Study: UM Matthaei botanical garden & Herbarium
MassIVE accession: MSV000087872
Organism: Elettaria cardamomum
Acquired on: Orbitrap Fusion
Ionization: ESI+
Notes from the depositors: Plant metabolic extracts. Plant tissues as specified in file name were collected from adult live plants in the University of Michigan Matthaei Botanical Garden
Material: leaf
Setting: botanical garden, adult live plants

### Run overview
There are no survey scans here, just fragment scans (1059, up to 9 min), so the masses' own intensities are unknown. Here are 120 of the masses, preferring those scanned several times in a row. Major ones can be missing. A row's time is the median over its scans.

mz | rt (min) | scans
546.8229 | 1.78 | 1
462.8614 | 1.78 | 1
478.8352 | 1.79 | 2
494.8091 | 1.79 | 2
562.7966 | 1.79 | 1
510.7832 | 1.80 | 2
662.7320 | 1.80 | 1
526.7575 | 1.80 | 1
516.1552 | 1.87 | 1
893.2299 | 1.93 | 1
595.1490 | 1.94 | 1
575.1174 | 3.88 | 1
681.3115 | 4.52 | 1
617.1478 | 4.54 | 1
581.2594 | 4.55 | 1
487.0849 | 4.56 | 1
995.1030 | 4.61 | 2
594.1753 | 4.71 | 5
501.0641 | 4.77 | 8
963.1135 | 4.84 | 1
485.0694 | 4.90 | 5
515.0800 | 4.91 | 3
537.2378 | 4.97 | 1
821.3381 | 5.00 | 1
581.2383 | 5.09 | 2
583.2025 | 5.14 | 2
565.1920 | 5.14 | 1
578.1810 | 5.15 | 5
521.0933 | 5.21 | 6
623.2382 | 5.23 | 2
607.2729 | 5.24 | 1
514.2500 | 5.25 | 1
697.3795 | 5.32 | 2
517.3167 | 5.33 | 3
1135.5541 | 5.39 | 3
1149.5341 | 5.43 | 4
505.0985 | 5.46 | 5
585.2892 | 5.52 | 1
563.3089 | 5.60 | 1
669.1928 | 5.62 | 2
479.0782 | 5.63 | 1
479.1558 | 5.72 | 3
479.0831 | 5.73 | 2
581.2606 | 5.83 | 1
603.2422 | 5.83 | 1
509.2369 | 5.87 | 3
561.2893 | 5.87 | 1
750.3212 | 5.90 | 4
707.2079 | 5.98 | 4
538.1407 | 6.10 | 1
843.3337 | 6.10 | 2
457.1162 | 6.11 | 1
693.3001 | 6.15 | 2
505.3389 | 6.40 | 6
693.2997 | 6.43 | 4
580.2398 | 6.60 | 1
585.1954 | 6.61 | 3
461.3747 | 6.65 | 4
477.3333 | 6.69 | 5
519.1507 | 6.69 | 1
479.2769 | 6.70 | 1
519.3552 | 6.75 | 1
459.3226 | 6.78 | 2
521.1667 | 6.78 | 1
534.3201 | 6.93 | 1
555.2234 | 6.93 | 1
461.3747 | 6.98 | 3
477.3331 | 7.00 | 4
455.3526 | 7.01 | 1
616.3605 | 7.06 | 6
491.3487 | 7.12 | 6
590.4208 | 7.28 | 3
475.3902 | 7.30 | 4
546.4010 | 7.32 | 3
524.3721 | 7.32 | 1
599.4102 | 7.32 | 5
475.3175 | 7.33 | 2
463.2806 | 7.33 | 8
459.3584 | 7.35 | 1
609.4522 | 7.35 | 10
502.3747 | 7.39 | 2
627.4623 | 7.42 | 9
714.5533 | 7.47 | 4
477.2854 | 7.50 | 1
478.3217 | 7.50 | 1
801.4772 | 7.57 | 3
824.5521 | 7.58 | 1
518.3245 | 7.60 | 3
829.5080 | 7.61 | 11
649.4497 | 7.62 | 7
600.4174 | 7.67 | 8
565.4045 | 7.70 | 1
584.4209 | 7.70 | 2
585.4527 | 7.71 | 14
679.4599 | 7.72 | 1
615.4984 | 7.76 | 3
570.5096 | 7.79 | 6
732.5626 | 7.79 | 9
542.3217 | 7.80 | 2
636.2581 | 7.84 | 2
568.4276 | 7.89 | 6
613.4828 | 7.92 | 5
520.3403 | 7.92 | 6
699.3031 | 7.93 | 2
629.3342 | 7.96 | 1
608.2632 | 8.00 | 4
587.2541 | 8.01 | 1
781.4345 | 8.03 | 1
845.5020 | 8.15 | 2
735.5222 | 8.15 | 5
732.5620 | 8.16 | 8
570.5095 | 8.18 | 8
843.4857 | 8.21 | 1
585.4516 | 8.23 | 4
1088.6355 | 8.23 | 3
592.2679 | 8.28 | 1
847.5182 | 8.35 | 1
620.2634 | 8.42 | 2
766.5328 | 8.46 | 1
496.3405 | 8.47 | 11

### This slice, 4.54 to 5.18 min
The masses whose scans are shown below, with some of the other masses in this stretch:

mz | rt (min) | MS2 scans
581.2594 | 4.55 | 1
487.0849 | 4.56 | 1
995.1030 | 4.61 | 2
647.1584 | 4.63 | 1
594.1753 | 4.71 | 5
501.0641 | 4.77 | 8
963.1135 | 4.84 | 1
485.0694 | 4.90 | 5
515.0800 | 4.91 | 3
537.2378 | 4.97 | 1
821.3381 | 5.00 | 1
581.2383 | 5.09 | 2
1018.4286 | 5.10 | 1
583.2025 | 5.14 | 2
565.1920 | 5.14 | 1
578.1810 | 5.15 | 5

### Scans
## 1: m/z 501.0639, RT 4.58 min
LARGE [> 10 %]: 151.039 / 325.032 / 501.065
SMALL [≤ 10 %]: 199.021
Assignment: Ion formula C21H18NaO13+; adduct and structure open.
Peak formulas, by exact mass: 151.039 = C8H7O3+ | 199.021 = C6H8NaO6+ | 325.032 = C15H10NaO7+ | 501.065 = C21H18NaO13+ precursor

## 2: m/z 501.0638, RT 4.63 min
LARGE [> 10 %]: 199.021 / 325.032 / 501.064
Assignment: Likely Quercetin-3-O-glucuronide, O=C(O)C1OC(Oc2c(-c3ccc(O)c(O)c3)oc3cc(O)cc(O)c3c2=O)C(O)C(O)C1O or a close isomer (C21H18O13, [M+Na]+). Class: Flavonoids.
Peak formulas, by exact mass: 199.021 = C6H8NaO6+ | 325.032 = C15H10NaO7+ | 501.064 = C21H18NaO13+ precursor

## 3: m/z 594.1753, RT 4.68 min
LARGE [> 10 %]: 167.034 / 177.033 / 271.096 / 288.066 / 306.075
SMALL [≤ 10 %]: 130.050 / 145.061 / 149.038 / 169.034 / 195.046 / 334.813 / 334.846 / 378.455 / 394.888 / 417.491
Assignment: Ranked ion formulas (unconfirmed): C34H28NO9+, score 0.54; C26H32N3O11S+, score 0.11. Under C34H28NO9+: assigned ions: 306.075 C18H12NO4+, 288.066 C18H10NO3+, 271.096 C16H15O4+, 167.034 C8H7O4+, 130.050 C5H8NO3+.

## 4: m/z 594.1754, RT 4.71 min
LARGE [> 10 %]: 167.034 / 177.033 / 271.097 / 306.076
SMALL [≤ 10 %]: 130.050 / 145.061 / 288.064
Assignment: Ranked ion formulas (unconfirmed): C26H32N3O11S+, score 0.10.

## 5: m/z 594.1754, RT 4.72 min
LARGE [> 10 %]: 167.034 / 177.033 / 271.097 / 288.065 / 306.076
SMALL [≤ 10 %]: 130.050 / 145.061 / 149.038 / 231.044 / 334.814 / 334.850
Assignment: Small ions: 130.050 C5H8NO3+. Ranked ion formulas (unconfirmed): C26H32N3O11S+, score 0.11.

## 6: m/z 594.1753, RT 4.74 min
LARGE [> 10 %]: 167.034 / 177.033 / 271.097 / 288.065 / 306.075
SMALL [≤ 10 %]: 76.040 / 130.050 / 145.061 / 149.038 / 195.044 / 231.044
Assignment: Small ions: 145.061 C5H9N2O3+, 130.050 C5H8NO3+. Ranked ion formulas (unconfirmed): C22H32N3O16+, score 0.09.

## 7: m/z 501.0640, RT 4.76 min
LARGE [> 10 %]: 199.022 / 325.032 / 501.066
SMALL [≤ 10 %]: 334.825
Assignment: Ion formula C21H18NaO13+; adduct and structure open. A better scan would help confirm this.
Peak formulas, by exact mass: 199.022 = C6H8NaO6+ | 325.032 = C15H10NaO7+ | 501.066 = C21H18NaO13+ precursor

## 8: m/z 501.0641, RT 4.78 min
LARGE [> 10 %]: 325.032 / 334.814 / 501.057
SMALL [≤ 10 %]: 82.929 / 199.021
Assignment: Likely Quercetin-3-O-glucuronide, O=C(O)C1OC(Oc2c(-c3ccc(O)c(O)c3)oc3cc(O)cc(O)c3c2=O)C(O)C(O)C1O or a close isomer (C21H18O13, [M+Na]+).
Peak formulas, by exact mass: 199.021 = C6H8NaO6+ | 325.032 = C15H10NaO7+

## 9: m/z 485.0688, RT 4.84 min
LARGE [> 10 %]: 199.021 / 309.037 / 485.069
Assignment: Tentatively Kaempferol 3-glucuronide, O=C(O)C1OC(Oc2c(-c3ccc(O)cc3)oc3cc(O)cc(O)c3c2=O)C(O)C(O)C1O or a related isomer (C21H18O12, [M+Na]+).
Peak formulas, by exact mass: 199.021 = C6H8NaO6+ | 309.037 = C15H10NaO6+ | 485.069 = C21H18NaO12+ precursor

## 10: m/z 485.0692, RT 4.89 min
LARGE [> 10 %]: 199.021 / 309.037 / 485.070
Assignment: Tentatively Kaempferol 3-glucuronide, O=C(O)C1OC(Oc2c(-c3ccc(O)cc3)oc3cc(O)cc(O)c3c2=O)C(O)C(O)C1O or a related isomer (C21H18O12, [M+Na]+).
Peak formulas, by exact mass: 199.021 = C6H8NaO6+ | 309.037 = C15H10NaO6+ | 485.070 = C21H18NaO12+ precursor

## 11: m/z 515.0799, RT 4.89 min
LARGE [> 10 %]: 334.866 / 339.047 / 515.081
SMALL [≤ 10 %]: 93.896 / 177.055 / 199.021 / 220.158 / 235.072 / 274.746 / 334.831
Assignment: Likely COc1cc(-c2oc3cc(O)cc(O)c3c(=O)c2OC2OC(C(=O)O)C(O)C(O)C2O)ccc1O or a close isomer (C22H20O13, [M+Na]+).
Peak formulas, by exact mass: 177.055 = C10H9O3+ | 199.021 = C6H8NaO6+ | 339.047 = C16H12NaO7+ | 515.081 = C22H20NaO13+ precursor
Structure candidates for C22H20O13 [M+Na]+, most likely first: COc1cc(-c2oc3cc(O)cc(O)c3c(=O)c2OC2OC(C(=O)O)C(O)C(O)C2O)ccc1O 13% | none of these 87%

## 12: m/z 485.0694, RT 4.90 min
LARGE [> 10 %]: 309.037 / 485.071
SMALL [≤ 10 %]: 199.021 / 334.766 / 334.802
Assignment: Tentatively Kaempferol 3-glucuronide, O=C(O)C1OC(Oc2c(-c3ccc(O)cc3)oc3cc(O)cc(O)c3c2=O)C(O)C(O)C1O or a related isomer (C21H18O12, [M+Na]+).
Peak formulas, by exact mass: 199.021 = C6H8NaO6+ | 309.037 = C15H10NaO6+ | 485.071 = C21H18NaO12+ precursor

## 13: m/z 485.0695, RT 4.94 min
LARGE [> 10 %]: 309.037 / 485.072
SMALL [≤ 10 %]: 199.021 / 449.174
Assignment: Tentative composition C21H18NaO12+.
Peak formulas, by exact mass: 199.021 = C6H8NaO6+ | 309.037 = C15H10NaO6+ | 485.072 = C21H18NaO12+ precursor
Structure candidates for C21H18O12 [M+Na]+, most likely first: kaempferol 5-O-glucuronide, O=C(O)C1OC(Oc2cc(O)cc3oc(-c4ccc(O)cc4)c(O)c(=O)c23)C(O)C(O)C1O 27% | O=C(O)C1OC(Oc2c(-c3ccc(O)c(O)c3)oc3cccc(O)c3c2=O)C(O)C(O)C1O 10% | none of these 63%

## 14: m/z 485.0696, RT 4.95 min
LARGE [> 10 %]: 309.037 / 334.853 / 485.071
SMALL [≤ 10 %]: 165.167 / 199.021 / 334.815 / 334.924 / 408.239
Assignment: Tentatively Kaempferol 3-glucuronide, O=C(O)C1OC(Oc2c(-c3ccc(O)cc3)oc3cc(O)cc(O)c3c2=O)C(O)C(O)C1O or a related isomer (C21H18O12, [M+Na]+). A better scan would help confirm this.
Peak formulas, by exact mass: 199.021 = C6H8NaO6+ | 309.037 = C15H10NaO6+ | 485.071 = C21H18NaO12+ precursor

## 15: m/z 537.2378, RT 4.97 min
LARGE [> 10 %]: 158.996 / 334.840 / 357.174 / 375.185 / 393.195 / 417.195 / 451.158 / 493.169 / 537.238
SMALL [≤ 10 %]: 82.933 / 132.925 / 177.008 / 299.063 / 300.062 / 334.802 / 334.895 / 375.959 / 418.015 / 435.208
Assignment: Neutral losses: C6H10O5 to 375.185, C6H12O6 to 357.174.

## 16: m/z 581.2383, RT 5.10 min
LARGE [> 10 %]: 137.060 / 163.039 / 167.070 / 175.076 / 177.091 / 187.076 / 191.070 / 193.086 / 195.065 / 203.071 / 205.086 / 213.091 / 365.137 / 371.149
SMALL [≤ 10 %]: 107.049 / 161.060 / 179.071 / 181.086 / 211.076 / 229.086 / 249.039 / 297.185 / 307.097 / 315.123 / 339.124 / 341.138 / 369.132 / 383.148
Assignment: Ion formula C32H37O10+; adduct and structure open.
Peak formulas, by exact mass: 107.049 = C7H7O+ | 137.060 = C8H9O2+ | 161.060 = C10H9O2+ | 163.039 = C9H7O3+ | 167.070 = C9H11O3+ | 175.076 = C11H11O2+ | 177.091 = C11H13O2+ | 179.071 = C10H11O3+ | 181.086 = C10H13O3+ | 187.076 = C12H11O2+ | 191.070 = C11H11O3+ | 193.086 = C11H13O3+ | 195.065 = C10H11O4+ | 203.071 = C12H11O3+ | 205.086 = C12H13O3+ | 211.076 = C14H11O2+ | 213.091 = C14H13O2+ | 229.086 = C14H13O3+ | 249.039 = C12H9O6+ | 297.185 = C20H25O2+ | 307.097 = C19H15O4+ | 315.123 = C18H19O5+ | 339.124 = C20H19O5+ | 341.138 = C20H21O5+ | 365.137 = C22H21O5+ | 369.132 = C21H21O6+ | 371.149 = C21H23O6+ | 383.148 = C22H23O6+

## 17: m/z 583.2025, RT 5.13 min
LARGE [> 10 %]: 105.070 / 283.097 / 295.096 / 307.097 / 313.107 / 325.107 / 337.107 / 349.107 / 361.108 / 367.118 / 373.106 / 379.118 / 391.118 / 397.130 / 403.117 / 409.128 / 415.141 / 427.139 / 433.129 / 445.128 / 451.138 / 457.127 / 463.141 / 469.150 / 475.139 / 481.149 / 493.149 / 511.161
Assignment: [M+H]+ of C27H34O14, probably O=C(CCc1ccccc1)c1c(O)c(C2OC(CO)C(O)C(O)C2O)c(O)c(C2OC(CO)C(O)C(O)C2O)c1O. Some main peaks are unassigned, so the spectrum may be mixed.

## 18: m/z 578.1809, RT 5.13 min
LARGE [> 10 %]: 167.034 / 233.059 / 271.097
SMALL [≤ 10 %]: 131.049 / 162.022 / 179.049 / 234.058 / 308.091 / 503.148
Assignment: Ion C26H32N3O10S+, likely [M+H]+ of C26H31N3O10S; structure open.
Peak formulas, by exact mass: 167.034 = C8H7O4+
Structure candidates for C26H31N3O10S [M+H]+, most likely first: COc1cc(O)cc(O)c1C(=O)CC(SCC(NC(=O)CCC(N)C(=O)O)C(=O)NCC(=O)O)c1ccccc1 (in silico) 13% | none of these 87%

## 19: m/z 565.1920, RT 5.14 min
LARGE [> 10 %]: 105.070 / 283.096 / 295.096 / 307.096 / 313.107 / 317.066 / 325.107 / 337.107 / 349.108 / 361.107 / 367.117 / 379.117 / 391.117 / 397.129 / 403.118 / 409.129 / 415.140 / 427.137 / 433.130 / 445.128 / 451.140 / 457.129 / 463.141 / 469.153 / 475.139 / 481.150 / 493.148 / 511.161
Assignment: Comes out with scan 17, and together they fit one molecule, C27H34O14, as [M+H]+ there and [M+H-H2O]+ here. So this ion is probably C27H33O13+.
Peak formulas, by exact mass: 105.070 = C8H9+ | 283.096 = C17H15O4+ | 295.096 = C18H15O4+ | 307.096 = C19H15O4+ | 313.107 = C18H17O5+ | 317.066 = C16H13O7+ | 325.107 = C19H17O5+ | 337.107 = C20H17O5+ | 367.117 = C21H19O6+ | 397.129 = C22H21O7+ | 403.118 = C24H19O6+ | 415.140 = C22H23O8+ | 433.130 = C25H21O7+ | 445.128 = C26H21O7+ | 451.140 = C25H23O8+ | 463.141 = C26H23O8+ | 475.139 = C27H23O8+ | 481.150 = C26H25O9+ | 493.148 = C27H25O9+ | 511.161 = C27H27O10+ (loss of 3 H2O)
Structure candidates for C27H34O14 [M+H-H2O]+, most likely first: O=C(CCc1ccccc1)c1c(O)c(C2OC(CO)C(O)C(O)C2O)c(O)c(C2OC(CO)C(O)C(O)C2O)c1O 20% | none of these 80%

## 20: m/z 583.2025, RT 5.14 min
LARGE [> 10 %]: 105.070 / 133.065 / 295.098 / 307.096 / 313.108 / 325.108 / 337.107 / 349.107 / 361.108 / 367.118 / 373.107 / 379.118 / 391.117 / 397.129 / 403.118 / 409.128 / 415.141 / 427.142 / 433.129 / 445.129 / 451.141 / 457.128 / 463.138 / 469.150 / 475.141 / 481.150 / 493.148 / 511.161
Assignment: [M+H]+ of C27H34O14, probably O=C(CCc1ccccc1)c1c(O)c(C2OC(CO)C(O)C(O)C2O)c(O)c(C2OC(CO)C(O)C(O)C2O)c1O.

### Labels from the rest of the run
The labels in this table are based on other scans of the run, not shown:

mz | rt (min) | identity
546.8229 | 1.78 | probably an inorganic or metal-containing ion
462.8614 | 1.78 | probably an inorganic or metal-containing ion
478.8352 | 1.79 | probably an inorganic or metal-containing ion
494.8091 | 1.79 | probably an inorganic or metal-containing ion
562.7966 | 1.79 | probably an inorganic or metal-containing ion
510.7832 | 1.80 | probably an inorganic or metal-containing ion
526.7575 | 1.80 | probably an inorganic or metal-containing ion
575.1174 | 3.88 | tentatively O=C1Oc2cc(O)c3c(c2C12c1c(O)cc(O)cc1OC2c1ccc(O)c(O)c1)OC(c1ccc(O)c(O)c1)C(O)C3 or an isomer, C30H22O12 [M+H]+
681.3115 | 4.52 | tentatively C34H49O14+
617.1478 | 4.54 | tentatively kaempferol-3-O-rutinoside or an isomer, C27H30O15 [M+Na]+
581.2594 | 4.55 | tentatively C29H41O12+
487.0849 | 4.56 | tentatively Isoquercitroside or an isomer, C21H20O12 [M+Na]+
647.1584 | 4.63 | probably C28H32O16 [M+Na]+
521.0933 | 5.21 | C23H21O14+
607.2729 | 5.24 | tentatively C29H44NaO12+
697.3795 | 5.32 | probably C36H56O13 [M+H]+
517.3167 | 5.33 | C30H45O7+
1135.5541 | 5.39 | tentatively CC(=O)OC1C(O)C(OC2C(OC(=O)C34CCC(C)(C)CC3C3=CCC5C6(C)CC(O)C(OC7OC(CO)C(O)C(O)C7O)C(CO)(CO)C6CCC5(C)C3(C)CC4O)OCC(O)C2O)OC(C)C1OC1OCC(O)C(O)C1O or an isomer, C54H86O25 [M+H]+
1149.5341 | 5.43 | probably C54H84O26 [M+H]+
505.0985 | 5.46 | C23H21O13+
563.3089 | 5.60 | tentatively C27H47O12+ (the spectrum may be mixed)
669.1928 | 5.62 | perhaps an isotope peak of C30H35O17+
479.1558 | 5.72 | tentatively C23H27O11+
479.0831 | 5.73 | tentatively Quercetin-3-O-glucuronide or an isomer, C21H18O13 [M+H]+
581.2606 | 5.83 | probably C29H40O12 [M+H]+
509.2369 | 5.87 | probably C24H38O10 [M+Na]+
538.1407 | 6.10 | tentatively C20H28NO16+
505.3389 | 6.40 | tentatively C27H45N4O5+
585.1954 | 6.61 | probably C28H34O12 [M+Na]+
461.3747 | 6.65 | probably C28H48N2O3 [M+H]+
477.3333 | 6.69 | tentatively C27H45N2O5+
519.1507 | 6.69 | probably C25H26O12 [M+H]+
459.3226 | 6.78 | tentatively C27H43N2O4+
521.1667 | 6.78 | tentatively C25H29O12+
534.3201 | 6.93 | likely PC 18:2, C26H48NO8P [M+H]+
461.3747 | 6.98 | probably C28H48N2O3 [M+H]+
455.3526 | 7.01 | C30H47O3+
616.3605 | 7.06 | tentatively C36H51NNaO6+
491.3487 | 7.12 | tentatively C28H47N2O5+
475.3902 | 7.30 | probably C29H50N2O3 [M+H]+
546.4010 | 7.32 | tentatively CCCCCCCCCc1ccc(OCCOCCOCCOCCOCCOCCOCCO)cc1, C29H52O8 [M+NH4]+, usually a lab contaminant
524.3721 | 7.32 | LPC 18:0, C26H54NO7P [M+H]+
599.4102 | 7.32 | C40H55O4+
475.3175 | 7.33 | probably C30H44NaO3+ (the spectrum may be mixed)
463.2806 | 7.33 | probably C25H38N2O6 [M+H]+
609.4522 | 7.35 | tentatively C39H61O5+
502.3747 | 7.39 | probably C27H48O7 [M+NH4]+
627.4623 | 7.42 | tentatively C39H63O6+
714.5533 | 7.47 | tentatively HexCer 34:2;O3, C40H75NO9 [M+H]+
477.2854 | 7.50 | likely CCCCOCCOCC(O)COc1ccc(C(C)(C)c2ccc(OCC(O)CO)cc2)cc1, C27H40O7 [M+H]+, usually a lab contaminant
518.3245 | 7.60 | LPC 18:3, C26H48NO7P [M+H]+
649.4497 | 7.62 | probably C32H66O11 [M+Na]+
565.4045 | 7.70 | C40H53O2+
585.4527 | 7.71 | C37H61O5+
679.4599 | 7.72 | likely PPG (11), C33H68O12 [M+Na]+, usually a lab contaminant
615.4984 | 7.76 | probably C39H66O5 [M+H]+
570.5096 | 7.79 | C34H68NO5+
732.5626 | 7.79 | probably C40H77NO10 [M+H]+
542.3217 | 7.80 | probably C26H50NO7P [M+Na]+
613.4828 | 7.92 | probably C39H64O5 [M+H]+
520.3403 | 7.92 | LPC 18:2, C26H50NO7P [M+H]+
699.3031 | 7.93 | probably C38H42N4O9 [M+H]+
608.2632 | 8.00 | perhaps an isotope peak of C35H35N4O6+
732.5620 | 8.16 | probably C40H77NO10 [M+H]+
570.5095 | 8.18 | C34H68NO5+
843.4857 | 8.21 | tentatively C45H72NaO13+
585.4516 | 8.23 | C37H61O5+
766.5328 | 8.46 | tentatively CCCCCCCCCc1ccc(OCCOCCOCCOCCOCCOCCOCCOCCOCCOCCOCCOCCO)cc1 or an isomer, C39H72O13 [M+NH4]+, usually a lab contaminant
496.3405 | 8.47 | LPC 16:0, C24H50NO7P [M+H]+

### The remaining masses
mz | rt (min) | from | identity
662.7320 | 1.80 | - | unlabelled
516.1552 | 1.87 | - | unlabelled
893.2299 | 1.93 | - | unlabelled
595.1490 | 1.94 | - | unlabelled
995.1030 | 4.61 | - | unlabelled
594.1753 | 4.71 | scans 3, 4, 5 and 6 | unlabelled
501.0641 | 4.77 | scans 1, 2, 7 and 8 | likely Quercetin-3-O-glucuronide or an isomer, C21H18O13 [M+Na]+
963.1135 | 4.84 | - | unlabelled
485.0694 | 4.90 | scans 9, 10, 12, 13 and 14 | tentatively Kaempferol 3-glucuronide or an isomer, C21H18O12 [M+Na]+
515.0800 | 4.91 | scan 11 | likely COc1cc(-c2oc3cc(O)cc(O)c3c(=O)c2OC2OC(C(=O)O)C(O)C(O)C2O)ccc1O or an isomer, C22H20O13 [M+Na]+
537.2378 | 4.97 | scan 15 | unlabelled
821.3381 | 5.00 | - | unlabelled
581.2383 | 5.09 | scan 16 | C32H37O10+
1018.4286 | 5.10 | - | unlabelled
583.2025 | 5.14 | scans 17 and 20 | likely O=C(CCc1ccccc1)c1c(O)c(C2OC(CO)C(O)C(O)C2O)c(O)c(C2OC(CO)C(O)C(O)C2O)c1O, C27H34O14 [M+H]+ (the spectrum may be mixed)
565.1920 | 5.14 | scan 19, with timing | probably [M+H-H2O]+ of the molecule that gives 583.2025 (C27H34O14)
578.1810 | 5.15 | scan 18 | probably C26H31N3O10S [M+H]+
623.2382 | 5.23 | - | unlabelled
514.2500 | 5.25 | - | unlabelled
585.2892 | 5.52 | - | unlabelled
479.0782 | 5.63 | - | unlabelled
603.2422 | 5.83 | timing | probably [M+Na]+ of the molecule that gives 581.2606 (C29H40O12)
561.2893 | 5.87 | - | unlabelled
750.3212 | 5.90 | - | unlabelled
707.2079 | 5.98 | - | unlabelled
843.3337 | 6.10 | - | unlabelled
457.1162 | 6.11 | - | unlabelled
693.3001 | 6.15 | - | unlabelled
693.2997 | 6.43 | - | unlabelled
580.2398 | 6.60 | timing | probably [M+NH4]+ of the molecule that gives 585.1954 (C28H34O12)
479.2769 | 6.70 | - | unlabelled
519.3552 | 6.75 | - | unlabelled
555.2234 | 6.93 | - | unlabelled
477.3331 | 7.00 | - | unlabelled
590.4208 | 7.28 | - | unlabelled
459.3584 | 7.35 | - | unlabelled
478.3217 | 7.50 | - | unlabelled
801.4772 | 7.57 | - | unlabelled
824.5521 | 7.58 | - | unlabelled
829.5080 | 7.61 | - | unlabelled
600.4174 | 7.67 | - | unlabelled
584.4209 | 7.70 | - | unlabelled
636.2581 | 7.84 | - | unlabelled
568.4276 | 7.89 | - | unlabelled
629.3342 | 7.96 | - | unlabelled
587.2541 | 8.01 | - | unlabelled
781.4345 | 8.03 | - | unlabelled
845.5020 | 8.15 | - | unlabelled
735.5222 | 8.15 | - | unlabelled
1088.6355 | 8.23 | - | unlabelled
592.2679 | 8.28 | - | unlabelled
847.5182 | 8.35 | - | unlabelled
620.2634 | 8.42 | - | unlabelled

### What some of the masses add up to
- At 5.14 min, 2 masses probably come from one molecule, likely O=C(CCc1ccccc1)c1c(O)c(C2OC(CO)C(O)C(O)C2O)c(O)c(C2OC(CO)C(O)C(O)C2O)c1O (C27H34O14): 583.2025 [M+H]+ and 565.1920 [M+H-H2O]+.
- At 5.83 min, 2 masses probably come from one molecule, C29H40O12: 581.2606 [M+H]+ and 603.2422 [M+Na]+.
- At 6.61 min, 2 masses probably come from one molecule, C28H34O12: 585.1954 [M+Na]+ and 580.2398 [M+NH4]+.